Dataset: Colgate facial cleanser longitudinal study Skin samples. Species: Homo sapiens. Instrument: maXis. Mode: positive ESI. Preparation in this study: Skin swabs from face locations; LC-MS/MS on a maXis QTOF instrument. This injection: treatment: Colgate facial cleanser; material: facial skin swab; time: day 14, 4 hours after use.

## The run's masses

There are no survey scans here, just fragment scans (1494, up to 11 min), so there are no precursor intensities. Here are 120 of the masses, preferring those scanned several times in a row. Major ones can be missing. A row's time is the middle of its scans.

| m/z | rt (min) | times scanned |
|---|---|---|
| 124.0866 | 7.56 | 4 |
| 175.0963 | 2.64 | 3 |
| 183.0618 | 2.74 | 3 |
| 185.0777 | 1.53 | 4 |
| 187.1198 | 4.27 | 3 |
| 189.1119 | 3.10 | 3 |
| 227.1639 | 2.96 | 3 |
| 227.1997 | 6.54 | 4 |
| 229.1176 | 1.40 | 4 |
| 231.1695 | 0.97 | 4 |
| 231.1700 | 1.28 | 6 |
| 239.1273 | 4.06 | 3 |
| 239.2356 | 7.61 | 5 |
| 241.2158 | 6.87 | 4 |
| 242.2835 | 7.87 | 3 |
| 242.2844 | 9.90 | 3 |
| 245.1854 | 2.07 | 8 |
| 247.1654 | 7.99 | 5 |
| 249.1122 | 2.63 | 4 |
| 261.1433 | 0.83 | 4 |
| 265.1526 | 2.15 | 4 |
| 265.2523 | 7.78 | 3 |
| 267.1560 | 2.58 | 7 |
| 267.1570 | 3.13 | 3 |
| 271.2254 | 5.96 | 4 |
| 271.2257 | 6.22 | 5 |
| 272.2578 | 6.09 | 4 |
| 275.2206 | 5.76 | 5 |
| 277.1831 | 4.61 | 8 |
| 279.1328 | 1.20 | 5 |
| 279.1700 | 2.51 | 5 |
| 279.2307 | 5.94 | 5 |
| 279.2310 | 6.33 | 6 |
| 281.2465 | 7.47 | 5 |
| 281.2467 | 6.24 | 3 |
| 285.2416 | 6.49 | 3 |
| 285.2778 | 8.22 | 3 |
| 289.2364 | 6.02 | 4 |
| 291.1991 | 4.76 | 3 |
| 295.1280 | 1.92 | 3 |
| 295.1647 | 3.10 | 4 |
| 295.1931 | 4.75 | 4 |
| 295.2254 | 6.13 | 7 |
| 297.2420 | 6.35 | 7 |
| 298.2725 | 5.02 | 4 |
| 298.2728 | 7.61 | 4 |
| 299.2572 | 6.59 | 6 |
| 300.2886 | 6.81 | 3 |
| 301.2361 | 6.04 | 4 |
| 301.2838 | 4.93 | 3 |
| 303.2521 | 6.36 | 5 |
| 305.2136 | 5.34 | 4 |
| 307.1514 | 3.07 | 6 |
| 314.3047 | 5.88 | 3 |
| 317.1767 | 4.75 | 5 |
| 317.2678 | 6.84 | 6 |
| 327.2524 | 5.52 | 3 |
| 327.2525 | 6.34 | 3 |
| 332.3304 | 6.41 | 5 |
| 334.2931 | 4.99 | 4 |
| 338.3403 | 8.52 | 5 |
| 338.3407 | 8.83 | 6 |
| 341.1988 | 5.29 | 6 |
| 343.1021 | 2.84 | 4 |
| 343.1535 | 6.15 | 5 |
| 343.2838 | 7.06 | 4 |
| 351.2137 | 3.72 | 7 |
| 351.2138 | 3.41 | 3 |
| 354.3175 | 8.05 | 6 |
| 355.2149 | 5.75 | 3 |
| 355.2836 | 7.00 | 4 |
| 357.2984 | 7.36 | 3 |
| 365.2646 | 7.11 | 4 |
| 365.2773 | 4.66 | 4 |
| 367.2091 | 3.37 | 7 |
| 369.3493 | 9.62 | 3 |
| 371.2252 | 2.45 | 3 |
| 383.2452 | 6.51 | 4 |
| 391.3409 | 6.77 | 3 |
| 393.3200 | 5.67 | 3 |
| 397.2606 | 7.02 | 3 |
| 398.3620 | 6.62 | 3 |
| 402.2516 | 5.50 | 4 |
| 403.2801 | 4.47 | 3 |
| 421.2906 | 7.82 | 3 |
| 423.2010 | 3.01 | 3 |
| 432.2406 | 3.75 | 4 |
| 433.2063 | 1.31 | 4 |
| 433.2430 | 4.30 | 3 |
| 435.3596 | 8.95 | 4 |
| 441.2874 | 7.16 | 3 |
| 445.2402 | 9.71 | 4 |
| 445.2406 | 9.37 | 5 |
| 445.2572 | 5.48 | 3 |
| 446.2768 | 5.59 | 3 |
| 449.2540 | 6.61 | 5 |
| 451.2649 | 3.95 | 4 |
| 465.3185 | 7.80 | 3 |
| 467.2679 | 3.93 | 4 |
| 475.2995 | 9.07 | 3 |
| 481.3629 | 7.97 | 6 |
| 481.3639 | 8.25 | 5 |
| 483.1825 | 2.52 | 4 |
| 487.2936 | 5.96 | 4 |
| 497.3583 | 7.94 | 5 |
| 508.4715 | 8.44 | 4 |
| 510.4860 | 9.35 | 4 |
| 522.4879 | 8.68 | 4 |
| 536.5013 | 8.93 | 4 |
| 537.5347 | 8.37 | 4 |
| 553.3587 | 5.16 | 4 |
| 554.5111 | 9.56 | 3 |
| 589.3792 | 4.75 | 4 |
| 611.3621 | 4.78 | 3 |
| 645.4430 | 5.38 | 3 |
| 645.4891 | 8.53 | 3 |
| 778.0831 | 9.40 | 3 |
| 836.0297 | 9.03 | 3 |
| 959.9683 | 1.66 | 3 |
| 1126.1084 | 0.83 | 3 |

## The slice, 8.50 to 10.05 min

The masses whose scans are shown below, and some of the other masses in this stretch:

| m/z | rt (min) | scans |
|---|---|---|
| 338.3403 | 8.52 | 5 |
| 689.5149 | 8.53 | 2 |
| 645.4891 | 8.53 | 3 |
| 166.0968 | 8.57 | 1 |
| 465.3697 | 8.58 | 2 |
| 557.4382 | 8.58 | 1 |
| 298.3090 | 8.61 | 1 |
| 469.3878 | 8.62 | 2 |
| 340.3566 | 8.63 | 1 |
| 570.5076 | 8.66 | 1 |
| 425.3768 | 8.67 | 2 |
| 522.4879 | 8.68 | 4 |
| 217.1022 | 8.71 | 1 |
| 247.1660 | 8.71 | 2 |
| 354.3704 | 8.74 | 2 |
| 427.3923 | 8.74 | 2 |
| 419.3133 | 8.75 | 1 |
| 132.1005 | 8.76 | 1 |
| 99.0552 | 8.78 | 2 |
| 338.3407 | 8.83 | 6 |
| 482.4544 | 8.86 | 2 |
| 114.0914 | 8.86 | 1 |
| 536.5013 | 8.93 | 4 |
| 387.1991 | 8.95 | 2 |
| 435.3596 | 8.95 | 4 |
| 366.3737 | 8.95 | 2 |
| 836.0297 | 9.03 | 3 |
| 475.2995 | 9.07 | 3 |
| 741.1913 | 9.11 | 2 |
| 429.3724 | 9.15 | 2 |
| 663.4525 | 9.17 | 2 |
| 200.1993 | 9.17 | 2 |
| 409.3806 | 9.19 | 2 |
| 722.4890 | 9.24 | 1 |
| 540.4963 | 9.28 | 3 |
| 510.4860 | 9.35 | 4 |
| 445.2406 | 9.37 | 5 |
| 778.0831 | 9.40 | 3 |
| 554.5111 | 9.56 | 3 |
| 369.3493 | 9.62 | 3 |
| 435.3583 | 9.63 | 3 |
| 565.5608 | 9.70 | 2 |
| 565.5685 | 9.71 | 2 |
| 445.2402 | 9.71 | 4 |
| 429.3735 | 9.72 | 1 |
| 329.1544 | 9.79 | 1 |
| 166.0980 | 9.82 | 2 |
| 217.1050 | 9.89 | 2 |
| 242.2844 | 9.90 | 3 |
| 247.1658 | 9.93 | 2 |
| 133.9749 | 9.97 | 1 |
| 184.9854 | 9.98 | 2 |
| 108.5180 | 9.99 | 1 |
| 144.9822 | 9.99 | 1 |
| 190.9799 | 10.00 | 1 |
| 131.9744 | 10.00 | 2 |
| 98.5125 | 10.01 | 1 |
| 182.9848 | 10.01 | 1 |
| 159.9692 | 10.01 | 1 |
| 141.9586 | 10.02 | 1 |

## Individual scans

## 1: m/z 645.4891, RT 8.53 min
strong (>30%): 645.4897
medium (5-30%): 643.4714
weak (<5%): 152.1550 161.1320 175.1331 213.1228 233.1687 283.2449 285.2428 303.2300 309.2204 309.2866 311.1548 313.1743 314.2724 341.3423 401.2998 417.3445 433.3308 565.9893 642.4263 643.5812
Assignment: Best ion formula, uncertain: C34H70NaO9+. This ion alone may not settle the call.

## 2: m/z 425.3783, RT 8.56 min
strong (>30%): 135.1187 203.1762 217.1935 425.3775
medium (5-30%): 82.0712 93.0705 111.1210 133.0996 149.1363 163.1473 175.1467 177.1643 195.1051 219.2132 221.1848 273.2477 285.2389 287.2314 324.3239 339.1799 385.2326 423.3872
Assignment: The ion is C30H49O+. A better scan would help confirm this. Some main peaks are unassigned, so the spectrum may be mixed.

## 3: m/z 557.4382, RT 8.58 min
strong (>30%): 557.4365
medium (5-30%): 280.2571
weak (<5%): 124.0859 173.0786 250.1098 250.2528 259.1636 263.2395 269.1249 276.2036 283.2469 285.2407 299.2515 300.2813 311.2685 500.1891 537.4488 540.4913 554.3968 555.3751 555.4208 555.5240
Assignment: Best ion formula, uncertain: C30H62NaO7+. This ion alone may not settle the call.

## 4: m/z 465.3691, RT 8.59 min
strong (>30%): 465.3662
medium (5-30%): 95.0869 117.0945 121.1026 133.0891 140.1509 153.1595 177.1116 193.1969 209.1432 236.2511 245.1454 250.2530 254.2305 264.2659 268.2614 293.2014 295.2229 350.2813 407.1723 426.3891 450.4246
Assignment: Best ion formula, uncertain: C30H50NaO2+. This ion alone may not settle the call. Some main peaks are unassigned, so the spectrum may be mixed.

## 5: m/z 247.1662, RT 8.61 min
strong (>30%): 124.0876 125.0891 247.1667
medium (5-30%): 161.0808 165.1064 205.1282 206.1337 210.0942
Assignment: Best ion formula, uncertain: C12H19N6+. A better scan would help confirm this. Estimated probability 0.81.
Fragment ions:
- m/z 247.1667 C12H19N6+ (precursor)
- m/z 161.0808 C8H9N4+ (C4H10N2 lost)
- m/z 124.0876 C6H10N3+

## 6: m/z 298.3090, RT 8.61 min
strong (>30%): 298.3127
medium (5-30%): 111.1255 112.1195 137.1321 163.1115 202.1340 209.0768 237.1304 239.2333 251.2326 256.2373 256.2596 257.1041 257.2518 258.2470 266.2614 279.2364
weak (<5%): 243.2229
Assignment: The ion is C19H40NO+. A better scan would help confirm this.

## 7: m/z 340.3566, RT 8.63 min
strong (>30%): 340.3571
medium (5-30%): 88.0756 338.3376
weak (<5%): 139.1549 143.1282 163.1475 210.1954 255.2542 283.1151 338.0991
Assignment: Best ion formula, uncertain: C22H46NO+. A better scan would help confirm this.

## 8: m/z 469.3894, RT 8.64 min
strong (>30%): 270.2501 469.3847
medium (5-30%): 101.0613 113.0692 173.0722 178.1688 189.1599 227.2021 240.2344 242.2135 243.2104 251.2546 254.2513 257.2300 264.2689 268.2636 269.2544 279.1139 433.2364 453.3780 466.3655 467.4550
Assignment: Best ion formula, uncertain: C26H54NaO5+. This ion alone may not settle the call.

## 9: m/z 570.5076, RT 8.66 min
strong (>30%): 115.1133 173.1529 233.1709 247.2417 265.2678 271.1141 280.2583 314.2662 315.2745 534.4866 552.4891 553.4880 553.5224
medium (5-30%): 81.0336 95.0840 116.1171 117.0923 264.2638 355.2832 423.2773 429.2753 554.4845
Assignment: Best ion formula, uncertain: C34H68NO5+.

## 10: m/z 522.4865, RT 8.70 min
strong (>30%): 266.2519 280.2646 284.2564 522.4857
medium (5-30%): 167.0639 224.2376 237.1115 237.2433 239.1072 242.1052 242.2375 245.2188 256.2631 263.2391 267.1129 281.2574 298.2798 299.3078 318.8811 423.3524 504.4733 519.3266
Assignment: The ion is C33H64NO3+. A better scan would help confirm this.

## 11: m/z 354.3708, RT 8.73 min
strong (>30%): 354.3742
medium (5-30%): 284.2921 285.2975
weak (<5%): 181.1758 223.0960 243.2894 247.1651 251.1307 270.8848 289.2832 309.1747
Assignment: [M+H]+ of C23H47NO; a weak lead is amylamine-C18:0, CCCCCCCCCCCCCCCCCC(=O)NCCCCC or something close to it.

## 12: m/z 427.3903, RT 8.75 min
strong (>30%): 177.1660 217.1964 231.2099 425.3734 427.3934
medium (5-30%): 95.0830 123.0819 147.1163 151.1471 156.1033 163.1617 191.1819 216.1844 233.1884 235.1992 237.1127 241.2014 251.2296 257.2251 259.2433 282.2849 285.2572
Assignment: The ion is C30H51O+. A better scan would help confirm this. Some main peaks are unassigned, so the spectrum may be mixed.

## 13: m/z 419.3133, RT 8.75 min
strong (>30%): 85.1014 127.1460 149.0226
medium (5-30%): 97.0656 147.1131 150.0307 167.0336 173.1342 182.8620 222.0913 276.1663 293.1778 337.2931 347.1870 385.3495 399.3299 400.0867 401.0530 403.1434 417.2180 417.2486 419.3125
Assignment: Likely formula C26H42O4 ([M+H]+, ion C26H43O4+). Some main peaks are unassigned, so the spectrum may be mixed.

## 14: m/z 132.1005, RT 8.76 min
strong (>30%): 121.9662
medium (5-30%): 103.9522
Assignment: Best ion formula, uncertain: C6H14NO2+. A better scan would help confirm this. Some main peaks are unassigned, so the spectrum may be mixed.

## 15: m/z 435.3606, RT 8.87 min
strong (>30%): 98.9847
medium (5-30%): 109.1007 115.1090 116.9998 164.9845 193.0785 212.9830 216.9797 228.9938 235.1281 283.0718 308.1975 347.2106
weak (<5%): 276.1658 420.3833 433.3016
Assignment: Best ion formula, uncertain: C24H52O4P+. Estimated probability 0.61.
Fragment ions:
- m/z 109.1007 C8H13+
- m/z 98.9847 H4O4P+
Chance of each structure for C24H51O4P [M+H]+:
- 43% Tris(2-ethylhexyl)phosphate, CCCCC(CC)COP(=O)(OCC(CC)CCCC)OCC(CC)CCCC
- 57% other

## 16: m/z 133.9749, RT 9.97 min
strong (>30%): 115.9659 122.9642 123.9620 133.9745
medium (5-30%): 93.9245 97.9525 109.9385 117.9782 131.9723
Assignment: Likely inorganic or metal-containing ion. A better scan would help confirm this. Estimated probability 0.57.

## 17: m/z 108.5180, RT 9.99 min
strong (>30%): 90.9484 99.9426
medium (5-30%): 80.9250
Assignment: Likely inorganic or metal-containing ion. A better scan would help confirm this. Estimated probability 0.75.

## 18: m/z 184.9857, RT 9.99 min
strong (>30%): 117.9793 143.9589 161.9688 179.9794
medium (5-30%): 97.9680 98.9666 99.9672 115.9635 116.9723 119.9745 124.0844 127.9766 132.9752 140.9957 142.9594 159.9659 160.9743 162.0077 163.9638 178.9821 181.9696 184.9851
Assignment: Likely inorganic or metal-containing ion. Estimated probability 0.80.

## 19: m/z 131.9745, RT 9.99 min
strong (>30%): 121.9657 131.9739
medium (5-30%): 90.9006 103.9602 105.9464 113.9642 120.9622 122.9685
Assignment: Likely inorganic or metal-containing ion. Estimated probability 0.80.

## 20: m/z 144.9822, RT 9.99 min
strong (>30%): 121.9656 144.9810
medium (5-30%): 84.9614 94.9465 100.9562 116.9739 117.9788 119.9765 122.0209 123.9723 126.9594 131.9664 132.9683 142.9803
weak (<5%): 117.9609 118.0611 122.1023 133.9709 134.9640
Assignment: Likely inorganic or metal-containing ion. Estimated probability 0.80.

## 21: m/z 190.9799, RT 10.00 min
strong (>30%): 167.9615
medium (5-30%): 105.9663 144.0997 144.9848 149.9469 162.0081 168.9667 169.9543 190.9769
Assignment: Likely inorganic or metal-containing ion. A better scan would help confirm this. Estimated probability 0.67.

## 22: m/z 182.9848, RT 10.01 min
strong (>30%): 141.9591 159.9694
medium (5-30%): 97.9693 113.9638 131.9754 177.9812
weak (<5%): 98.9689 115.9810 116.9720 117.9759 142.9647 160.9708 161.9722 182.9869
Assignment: Likely inorganic or metal-containing ion. Estimated probability 0.80.

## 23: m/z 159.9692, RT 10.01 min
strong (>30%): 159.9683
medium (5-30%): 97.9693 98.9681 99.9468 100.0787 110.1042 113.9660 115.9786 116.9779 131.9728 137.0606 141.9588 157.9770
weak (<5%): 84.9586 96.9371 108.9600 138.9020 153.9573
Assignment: Best ion formula, uncertain: C4H2NO4S+. A better scan would help confirm this.

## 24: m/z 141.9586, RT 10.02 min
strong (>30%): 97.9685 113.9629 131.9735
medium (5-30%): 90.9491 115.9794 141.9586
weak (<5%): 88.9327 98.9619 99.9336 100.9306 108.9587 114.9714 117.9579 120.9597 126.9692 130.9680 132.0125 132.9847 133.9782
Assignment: Likely inorganic or metal-containing ion. Estimated probability 0.80.

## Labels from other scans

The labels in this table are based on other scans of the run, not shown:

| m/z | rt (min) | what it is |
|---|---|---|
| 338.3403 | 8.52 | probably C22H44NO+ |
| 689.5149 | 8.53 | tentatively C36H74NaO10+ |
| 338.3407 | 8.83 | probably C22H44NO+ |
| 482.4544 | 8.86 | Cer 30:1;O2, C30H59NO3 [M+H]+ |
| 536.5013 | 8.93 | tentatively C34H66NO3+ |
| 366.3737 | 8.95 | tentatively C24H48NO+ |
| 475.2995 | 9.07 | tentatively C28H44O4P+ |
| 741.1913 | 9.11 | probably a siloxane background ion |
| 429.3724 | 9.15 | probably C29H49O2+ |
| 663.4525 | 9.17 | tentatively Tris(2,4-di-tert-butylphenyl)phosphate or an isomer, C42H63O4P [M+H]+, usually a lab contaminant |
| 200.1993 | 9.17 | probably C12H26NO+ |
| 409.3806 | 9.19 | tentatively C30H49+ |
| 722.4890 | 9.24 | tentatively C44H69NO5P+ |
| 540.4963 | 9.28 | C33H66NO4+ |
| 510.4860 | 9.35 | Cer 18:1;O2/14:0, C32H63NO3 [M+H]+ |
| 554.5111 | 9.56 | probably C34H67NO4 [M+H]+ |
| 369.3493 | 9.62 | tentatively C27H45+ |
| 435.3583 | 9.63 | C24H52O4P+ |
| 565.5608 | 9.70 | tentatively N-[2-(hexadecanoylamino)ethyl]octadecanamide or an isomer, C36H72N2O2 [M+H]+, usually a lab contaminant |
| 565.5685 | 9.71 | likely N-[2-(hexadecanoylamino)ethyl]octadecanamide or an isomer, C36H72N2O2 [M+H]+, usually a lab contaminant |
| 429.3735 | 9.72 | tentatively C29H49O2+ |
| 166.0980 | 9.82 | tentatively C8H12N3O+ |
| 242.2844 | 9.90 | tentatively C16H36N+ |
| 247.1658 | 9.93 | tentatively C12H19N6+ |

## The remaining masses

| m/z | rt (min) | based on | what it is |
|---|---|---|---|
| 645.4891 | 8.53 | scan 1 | tentatively C34H70NaO9+ |
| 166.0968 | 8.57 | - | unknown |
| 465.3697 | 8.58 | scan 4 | tentatively C30H50NaO2+ (the spectrum may be mixed) |
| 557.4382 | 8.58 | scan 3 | tentatively C30H62NaO7+ |
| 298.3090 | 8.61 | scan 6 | probably C19H40NO+ |
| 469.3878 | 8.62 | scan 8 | tentatively C26H54NaO5+ |
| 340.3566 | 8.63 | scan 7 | tentatively C22H46NO+ |
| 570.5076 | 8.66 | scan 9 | tentatively C34H68NO5+ |
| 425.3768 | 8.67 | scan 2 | probably C30H49O+ (the spectrum may be mixed) |
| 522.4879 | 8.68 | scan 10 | probably C33H64NO3+ |
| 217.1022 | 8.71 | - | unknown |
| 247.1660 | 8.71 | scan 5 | tentatively C12H19N6+ |
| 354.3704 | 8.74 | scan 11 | tentatively amylamine-C18:0 or an isomer, C23H47NO [M+H]+ |
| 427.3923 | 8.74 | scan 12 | probably C30H51O+ (the spectrum may be mixed) |
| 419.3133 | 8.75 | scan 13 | probably C26H42O4 [M+H]+ (the spectrum may be mixed) |
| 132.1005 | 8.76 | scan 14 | tentatively C6H14NO2+ (the spectrum may be mixed) |
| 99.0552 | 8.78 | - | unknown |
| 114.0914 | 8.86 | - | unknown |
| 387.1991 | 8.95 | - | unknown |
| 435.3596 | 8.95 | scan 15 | tentatively C24H52O4P+ |
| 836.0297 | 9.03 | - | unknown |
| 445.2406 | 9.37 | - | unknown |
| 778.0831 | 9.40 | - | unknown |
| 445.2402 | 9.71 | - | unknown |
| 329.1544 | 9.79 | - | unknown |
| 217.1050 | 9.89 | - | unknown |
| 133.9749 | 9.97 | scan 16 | probably an inorganic or metal-containing ion |
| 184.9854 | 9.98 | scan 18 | probably an inorganic or metal-containing ion |
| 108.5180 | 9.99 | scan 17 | probably an inorganic or metal-containing ion |
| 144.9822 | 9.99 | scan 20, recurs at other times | probably an inorganic or metal-containing ion (perhaps background, or a peak's tail) |
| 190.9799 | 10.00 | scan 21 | probably an inorganic or metal-containing ion |
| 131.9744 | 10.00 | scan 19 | probably an inorganic or metal-containing ion |
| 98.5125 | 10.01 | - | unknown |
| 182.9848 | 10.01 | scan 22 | probably an inorganic or metal-containing ion |
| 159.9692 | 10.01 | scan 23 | tentatively C4H2NO4S+ |
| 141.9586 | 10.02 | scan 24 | probably an inorganic or metal-containing ion |